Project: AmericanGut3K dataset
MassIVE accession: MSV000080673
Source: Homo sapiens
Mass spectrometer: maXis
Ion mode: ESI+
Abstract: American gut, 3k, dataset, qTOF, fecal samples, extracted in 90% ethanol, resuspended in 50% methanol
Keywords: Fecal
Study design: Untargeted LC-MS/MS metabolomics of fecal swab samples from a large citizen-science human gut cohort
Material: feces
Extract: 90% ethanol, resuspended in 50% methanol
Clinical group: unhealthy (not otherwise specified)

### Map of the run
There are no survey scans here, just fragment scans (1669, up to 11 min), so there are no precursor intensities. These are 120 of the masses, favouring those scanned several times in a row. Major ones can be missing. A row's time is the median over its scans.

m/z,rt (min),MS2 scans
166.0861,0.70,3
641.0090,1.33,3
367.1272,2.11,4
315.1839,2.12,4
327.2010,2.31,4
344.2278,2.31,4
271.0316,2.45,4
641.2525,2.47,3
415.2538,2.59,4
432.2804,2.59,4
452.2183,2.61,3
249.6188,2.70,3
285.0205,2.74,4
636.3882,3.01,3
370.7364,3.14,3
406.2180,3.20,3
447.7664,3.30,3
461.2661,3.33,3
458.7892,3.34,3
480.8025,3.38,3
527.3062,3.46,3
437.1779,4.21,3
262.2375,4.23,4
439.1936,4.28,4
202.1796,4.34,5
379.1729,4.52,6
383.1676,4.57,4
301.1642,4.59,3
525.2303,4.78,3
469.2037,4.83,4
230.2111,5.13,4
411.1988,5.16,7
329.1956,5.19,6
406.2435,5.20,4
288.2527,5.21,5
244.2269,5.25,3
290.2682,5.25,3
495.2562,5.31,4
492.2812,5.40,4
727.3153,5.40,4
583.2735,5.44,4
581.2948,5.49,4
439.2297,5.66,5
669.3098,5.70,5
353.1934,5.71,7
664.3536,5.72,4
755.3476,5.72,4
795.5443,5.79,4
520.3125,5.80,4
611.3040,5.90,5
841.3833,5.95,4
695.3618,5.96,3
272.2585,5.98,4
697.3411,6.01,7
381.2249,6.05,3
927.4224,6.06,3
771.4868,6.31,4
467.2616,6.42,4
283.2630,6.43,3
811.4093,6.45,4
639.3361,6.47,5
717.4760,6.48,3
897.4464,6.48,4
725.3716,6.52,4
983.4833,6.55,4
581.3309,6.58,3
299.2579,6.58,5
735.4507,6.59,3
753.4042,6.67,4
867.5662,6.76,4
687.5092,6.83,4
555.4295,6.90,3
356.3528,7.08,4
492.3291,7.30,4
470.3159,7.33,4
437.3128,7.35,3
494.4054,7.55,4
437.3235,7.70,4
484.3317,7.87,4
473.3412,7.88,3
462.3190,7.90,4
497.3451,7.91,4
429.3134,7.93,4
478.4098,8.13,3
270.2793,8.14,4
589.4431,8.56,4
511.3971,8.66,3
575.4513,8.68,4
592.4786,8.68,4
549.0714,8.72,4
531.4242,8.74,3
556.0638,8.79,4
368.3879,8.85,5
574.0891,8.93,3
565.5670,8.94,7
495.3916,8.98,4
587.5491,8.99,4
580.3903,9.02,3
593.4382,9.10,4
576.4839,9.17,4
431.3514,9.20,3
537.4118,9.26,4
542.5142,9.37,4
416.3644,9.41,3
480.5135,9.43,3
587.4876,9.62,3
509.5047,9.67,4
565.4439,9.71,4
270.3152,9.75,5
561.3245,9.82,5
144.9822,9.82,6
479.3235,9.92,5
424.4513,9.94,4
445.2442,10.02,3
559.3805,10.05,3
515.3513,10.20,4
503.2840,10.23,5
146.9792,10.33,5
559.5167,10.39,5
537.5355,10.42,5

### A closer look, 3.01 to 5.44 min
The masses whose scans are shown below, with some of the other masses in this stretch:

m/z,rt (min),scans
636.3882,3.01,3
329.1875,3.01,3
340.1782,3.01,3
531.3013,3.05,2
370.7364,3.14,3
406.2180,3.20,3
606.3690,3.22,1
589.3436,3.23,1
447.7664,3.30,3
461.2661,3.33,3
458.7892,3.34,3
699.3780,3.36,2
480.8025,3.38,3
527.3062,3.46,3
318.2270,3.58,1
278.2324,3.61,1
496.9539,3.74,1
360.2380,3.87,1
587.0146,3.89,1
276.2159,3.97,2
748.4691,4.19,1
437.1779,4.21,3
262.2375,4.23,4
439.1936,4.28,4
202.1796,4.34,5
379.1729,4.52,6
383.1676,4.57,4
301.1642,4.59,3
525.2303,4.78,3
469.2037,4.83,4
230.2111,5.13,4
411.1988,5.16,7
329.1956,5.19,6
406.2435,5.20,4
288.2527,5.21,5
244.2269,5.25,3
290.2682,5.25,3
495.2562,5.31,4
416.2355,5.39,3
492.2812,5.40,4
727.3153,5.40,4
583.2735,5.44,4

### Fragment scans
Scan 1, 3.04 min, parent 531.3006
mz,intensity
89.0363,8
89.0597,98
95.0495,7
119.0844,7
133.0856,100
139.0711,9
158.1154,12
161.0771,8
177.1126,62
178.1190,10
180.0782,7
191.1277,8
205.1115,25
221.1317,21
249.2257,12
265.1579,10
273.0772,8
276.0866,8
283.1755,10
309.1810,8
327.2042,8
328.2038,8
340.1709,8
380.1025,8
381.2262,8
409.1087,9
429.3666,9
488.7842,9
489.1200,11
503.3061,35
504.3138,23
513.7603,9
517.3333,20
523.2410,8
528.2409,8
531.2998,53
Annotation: Peaks explained: 503.3061 C22H47O12+, 265.1579 C19H21O+, 221.1317 C17H17+, 177.1126 C8H17O4+, 133.0856 C6H13O3+, 89.0597 C4H9O2+. Likely formula C23H46O13 ([M+H]+, ion C23H47O13+). Confidence 0.74.
Possible structures for C23H46O13 [M+H]+ (probability): 0.38 O=C(O)CCOCCOCCOCCOCCOCCOCCOCCOCCOCCOCCO | 0.13 COC(=O)COCCOCCOCCOCCOCCOCCOCCOCCOCCOCCO | 0.10 CC(OCCOCCOCCOCCOCCOCCOCCOCCOCCOCCO)C(=O)O | 0.39 other

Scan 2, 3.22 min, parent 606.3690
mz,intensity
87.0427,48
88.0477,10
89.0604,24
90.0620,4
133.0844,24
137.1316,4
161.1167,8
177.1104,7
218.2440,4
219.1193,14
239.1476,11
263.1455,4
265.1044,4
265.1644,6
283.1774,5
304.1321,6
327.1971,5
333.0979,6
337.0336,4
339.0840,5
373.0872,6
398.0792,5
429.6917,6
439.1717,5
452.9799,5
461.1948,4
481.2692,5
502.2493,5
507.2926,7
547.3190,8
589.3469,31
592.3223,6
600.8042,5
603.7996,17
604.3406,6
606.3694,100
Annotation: Composition C26H56NO14+; not identified further. A better scan would help confirm this.

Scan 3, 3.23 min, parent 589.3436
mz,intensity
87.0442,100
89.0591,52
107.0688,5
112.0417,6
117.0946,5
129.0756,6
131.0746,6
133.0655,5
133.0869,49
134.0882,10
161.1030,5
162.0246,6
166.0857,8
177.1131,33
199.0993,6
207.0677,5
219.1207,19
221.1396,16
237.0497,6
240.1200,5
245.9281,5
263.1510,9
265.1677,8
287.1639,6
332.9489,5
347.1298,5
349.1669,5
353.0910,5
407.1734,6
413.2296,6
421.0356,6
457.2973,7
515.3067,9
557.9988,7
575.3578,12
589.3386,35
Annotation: Likely formula C26H52O14 ([M+H]+, ion C26H53O14+). A better scan would help confirm this. Confidence 0.86.
Possible structures for C26H52O14 [M+H]+ (probability): 0.17 CC(=O)OCCOCCOCCOCCOCCOCCOCCOCCOCCOCCOCCOCCO (in silico) | 0.04 COC(=O)CCOCCOCCOCCOCCOCCOCCOCCOCCOCCOCCOCCO | 0.79 other

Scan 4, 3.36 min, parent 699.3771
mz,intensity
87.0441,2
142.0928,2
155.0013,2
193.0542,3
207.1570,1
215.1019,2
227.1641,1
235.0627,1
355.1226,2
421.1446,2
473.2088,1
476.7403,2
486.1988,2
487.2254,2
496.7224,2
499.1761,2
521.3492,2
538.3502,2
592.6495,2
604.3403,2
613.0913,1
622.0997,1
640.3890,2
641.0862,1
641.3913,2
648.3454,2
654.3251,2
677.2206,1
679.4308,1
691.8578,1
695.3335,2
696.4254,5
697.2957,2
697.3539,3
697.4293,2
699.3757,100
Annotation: Best ion formula, uncertain: C30H60NaO16+. This ion alone may not settle the call.

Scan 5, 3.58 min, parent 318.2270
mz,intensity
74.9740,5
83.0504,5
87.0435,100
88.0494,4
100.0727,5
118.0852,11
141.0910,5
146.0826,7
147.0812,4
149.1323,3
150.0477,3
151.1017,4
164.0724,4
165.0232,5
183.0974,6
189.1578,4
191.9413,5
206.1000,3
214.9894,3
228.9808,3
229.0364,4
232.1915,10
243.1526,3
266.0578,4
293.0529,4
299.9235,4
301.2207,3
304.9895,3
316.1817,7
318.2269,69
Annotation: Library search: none. Candidate ion formulas, none certain: C16H32NO5+, score 0.25. Low-mass fragments fit 118.0852 C5H12NO2+, 87.0435 C4H7O2+.

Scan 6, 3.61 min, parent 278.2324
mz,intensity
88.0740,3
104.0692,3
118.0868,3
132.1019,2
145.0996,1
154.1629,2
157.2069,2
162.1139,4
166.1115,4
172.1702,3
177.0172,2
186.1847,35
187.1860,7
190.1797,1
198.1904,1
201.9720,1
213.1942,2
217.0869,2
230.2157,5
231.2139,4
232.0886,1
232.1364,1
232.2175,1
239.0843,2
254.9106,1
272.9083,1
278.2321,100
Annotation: Composition C14H32NO4+; not identified further. A better scan would help confirm this. Confidence 0.94.
Possible structures for C14H31NO4 [M+H]+ (probability): 0.18 3-[2,3-dihydroxypropyl(octyl)amino]propane-1,2-diol, CCCCCCCCN(CC(O)CO)CC(O)CO | 0.12 CCCCCCCC[N+]([O-])(CCO)CCOCCO (in silico) | 0.70 other

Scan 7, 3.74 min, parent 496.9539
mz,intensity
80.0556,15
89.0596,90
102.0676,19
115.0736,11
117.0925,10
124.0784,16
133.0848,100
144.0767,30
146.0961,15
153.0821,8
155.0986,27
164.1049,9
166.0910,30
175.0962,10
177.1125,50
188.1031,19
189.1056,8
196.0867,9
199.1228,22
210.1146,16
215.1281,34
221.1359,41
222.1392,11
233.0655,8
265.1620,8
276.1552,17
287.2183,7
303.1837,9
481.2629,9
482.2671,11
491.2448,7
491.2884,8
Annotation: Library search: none. No formula scored well. Low-mass fragments fit 146.0961 C10H12N+, 89.0596 C4H9O2+.

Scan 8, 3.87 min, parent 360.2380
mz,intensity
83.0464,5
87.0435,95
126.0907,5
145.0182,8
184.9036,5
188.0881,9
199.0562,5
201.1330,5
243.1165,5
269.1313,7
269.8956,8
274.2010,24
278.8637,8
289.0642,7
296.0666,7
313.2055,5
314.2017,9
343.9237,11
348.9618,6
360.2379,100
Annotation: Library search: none. Candidate ion formulas, none certain: C18H34NO6+, score 0.10. Low-mass fragments fit 87.0435 C4H7O2+.

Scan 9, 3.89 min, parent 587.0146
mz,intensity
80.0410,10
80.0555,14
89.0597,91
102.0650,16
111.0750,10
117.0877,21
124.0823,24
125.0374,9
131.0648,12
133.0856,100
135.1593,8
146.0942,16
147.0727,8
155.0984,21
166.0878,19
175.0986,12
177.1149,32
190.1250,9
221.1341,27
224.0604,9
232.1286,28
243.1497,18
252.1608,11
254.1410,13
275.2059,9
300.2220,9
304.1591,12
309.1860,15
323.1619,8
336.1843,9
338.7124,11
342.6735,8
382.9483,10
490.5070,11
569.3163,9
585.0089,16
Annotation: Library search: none. No formula scored well. Low-mass fragments fit 102.0650 C3H8N3O+, 89.0597 C4H9O2+.

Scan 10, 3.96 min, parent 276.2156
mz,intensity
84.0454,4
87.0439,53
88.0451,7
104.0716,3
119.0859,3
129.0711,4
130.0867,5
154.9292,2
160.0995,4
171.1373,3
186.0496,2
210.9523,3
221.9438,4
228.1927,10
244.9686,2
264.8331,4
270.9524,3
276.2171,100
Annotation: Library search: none. Candidate ion formulas, none certain: C14H30NO4+, score 0.17. Low-mass fragments fit 130.0867 C6H12NO2+, 87.0439 C4H7O2+.

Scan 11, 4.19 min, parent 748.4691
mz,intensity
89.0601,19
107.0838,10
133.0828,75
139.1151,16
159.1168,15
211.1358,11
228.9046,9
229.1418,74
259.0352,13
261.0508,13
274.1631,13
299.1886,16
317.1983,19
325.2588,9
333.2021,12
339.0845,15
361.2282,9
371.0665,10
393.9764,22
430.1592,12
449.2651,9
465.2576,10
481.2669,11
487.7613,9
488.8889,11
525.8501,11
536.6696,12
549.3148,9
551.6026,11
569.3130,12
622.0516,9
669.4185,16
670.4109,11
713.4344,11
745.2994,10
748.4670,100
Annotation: Best ion formula, uncertain: C34H70NO16+. A better scan would help confirm this.

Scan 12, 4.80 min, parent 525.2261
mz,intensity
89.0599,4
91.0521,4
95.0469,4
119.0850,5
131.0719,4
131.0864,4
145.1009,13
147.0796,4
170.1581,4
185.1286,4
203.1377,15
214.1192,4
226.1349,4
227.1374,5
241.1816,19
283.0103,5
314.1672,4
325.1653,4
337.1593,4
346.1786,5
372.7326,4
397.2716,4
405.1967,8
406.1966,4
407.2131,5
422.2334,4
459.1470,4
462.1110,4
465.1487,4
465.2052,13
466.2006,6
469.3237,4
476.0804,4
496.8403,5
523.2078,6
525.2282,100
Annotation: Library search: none. No formula scored well. Losses from the precursor: C2H4O2 to 465.2052. Low-mass fragments fit 145.1009 C11H13+, 119.0850 C9H11+, 89.0599 C4H9O2+.

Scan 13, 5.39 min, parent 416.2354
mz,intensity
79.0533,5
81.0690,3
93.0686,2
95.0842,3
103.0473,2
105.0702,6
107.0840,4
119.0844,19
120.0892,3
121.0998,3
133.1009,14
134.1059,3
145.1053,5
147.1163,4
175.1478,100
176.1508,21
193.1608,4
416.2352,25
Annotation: Assigned product ions: 175.1478 C13H19+, 147.1163 C11H15+, 133.1009 C10H13+, 119.0844 C9H11+, 105.0702 C8H9+, 79.0533 C6H7+. [M+H]+ of C23H33N3O2S; best candidate, uncertain: Cc1cc(C(C)(C)C)cc(C)c1CN1CCN(c2ccc(S(N)(=O)=O)cc2)CC1. Confidence 0.52.
Possible structures for C23H33N3O2S [M+H]+ (probability): 0.52 Cc1cc(C(C)(C)C)cc(C)c1CN1CCN(c2ccc(S(N)(=O)=O)cc2)CC1 | 0.48 other

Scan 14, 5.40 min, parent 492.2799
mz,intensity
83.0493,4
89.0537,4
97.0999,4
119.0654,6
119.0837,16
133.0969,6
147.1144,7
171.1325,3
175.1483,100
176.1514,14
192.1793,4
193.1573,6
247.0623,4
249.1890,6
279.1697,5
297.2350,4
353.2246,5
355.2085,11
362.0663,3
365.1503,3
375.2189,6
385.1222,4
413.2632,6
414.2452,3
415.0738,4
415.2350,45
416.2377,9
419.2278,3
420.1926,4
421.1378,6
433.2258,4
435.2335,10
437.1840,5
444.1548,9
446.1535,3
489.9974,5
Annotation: Likely formula C23H38O10 ([M+NH4]+, ion C23H42NO10+). A better scan would help confirm this. Confidence 0.87.

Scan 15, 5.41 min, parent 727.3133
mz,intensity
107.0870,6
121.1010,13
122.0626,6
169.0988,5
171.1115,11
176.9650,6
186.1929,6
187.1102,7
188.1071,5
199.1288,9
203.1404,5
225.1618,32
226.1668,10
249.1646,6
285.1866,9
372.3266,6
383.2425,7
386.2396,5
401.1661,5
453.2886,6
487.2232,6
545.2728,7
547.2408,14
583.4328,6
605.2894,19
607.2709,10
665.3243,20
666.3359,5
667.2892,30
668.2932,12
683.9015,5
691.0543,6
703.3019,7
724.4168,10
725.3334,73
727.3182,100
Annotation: Best ion formula, uncertain: C33H52NaO16+. This ion alone may not settle the call.

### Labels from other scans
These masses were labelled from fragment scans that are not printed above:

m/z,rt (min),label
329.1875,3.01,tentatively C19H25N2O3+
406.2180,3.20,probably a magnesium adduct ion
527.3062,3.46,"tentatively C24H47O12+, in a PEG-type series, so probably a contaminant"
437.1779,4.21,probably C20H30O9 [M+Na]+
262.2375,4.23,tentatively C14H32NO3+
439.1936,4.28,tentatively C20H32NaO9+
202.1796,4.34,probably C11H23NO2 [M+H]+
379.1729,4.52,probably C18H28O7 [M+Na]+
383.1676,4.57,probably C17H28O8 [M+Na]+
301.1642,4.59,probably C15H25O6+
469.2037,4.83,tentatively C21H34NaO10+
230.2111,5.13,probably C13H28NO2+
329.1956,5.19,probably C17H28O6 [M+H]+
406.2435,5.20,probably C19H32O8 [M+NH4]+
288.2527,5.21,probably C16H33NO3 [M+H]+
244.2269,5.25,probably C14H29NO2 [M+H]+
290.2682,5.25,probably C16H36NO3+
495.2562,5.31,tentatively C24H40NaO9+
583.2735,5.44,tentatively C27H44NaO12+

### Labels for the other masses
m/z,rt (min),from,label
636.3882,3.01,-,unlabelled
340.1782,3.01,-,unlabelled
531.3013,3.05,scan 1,probably C23H46O13 [M+H]+
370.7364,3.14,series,"likely a PEG-type polymer or detergent, in a series 44.026 Da apart in neutral mass"
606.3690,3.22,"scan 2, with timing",probably [M+NH4]+ of the molecule that gives 589.3436 (C26H52O14)
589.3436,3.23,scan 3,probably C26H52O14 [M+H]+
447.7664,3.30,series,"likely a PEG-type polymer or detergent, in a series 44.026 Da apart in neutral mass"
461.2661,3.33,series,"likely a PEG-type polymer or detergent, in a series 44.026 Da apart in neutral mass"
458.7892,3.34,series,"likely a PEG-type polymer or detergent, in a series 44.026 Da apart in neutral mass"
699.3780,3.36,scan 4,tentatively C30H60NaO16+
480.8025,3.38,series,"likely a PEG-type polymer or detergent, in a series 44.026 Da apart in neutral mass"
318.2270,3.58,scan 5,unlabelled
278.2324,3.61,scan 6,probably C14H32NO4+
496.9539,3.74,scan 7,unlabelled
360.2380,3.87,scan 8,unlabelled
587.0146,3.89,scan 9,unlabelled
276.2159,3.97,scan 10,unlabelled
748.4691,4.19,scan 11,"tentatively C34H70NO16+, in a PEG-type series, so probably a contaminant"
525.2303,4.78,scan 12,unlabelled
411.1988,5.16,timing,probably [M+Na]+ of the molecule that gives 406.2435 (C19H32O8)
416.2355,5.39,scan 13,"tentatively Cc1cc(C(C)(C)C)cc(C)c1CN1CCN(c2ccc(S(N)(=O)=O)cc2)CC1, C23H33N3O2S [M+H]+"
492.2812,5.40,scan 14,probably C23H38O10 [M+NH4]+
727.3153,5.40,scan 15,tentatively C33H52NaO16+

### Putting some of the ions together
- At 3.23 min, 2 masses probably come from one molecule, C26H52O14: 589.3436 [M+H]+ and 606.3690 [M+NH4]+.
- At 5.20 min, 2 masses probably come from one molecule, C19H32O8: 406.2435 [M+NH4]+ and 411.1988 [M+Na]+.